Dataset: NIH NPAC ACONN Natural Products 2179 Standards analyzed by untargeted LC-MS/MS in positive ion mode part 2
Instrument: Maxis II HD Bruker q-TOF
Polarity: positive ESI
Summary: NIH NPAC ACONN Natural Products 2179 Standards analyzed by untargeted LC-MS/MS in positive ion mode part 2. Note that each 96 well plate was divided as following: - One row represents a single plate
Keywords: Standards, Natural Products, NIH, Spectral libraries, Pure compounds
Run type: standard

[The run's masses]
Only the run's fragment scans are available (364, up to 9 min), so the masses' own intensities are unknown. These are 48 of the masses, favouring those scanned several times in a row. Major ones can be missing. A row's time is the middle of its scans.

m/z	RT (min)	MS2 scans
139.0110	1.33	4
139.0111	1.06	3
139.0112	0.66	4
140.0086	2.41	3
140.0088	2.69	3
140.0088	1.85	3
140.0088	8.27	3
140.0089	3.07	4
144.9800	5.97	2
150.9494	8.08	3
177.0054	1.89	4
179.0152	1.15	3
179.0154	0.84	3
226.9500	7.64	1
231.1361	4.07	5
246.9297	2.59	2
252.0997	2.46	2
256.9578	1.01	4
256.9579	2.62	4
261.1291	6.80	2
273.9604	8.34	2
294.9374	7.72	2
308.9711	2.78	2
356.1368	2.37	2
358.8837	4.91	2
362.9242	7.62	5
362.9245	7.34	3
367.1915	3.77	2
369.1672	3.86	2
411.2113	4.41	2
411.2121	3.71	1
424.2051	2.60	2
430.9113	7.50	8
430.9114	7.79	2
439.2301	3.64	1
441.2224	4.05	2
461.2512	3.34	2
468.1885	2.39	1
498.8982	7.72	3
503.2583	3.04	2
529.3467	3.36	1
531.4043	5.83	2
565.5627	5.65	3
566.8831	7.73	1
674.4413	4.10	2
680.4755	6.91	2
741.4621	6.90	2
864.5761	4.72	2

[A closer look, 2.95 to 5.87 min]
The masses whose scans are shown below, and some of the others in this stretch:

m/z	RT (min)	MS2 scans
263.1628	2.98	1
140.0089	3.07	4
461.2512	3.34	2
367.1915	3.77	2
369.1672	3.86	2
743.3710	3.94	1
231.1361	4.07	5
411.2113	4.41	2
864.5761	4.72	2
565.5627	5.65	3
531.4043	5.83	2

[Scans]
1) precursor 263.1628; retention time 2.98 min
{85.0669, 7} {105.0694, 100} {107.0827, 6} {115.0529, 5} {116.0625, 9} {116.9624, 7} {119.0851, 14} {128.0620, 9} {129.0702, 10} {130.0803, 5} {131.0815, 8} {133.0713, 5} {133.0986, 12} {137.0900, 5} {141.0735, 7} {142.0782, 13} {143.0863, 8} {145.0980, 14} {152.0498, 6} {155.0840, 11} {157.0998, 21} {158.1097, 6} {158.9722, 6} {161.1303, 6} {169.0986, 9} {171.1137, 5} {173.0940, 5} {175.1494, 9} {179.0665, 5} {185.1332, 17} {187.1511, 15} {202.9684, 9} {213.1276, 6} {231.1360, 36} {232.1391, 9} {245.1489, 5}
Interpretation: Ion formula C16H23O3+; adduct and structure open.

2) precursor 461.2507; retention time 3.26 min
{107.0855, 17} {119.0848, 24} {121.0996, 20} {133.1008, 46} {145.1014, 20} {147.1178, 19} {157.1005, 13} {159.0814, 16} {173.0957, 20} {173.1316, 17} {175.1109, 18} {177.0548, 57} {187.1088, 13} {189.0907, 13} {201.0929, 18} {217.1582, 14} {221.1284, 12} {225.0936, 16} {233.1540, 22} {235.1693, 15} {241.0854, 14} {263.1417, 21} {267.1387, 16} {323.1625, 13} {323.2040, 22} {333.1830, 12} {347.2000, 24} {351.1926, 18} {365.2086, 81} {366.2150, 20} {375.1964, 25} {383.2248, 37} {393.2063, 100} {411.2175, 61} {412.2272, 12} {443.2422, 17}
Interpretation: Ion formula C26H37O7+; adduct and structure open.

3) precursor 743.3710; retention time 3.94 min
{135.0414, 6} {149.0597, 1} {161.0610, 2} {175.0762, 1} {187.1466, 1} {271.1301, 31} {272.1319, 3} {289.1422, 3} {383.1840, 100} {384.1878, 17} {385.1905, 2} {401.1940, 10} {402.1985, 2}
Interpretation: Ion formula C42H56NaO10+; adduct and structure open.

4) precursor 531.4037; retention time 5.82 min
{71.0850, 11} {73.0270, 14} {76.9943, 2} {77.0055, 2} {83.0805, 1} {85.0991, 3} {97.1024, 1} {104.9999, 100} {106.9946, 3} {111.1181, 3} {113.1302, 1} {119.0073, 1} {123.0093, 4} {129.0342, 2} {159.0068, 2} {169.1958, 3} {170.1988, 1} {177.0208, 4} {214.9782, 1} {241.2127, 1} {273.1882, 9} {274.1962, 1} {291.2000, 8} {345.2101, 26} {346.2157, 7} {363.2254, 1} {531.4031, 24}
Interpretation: Likely formula C30H58O5S ([M+H]+, ion C30H59O5S+). Likely class: Carboxylic acids and derivatives.
Structure candidates for C30H58O5S [M+H]+, most likely first:
Didodecyl 3,3'-sulphinylbispropionate, CCCCCCCCCCCCOC(=O)CC[S+]([O-])CCC(=O)OCCCCCCCCCCCC 44%
CCCCCCCCCCCCOC(=O)CCSCCC(=O)OCCCCCCC(O)CCCCC 4%
CCCCCCCCCCCCOC(=O)CCSCC(O)C(=O)OCCCCCCCCCCCC 3%
CCCCCCCCCCCCOC(=O)CCSCCC(=O)OCCCCCCCCCCCCO (in silico) 3%
none of these 46%

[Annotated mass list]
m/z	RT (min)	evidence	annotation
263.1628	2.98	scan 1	C16H23O3+
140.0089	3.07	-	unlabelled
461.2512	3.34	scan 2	C26H37O7+
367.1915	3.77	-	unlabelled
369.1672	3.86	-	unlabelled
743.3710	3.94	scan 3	C42H56NaO10+
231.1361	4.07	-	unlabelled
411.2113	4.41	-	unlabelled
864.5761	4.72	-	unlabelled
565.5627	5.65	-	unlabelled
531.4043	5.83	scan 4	probably C30H58O5S [M+H]+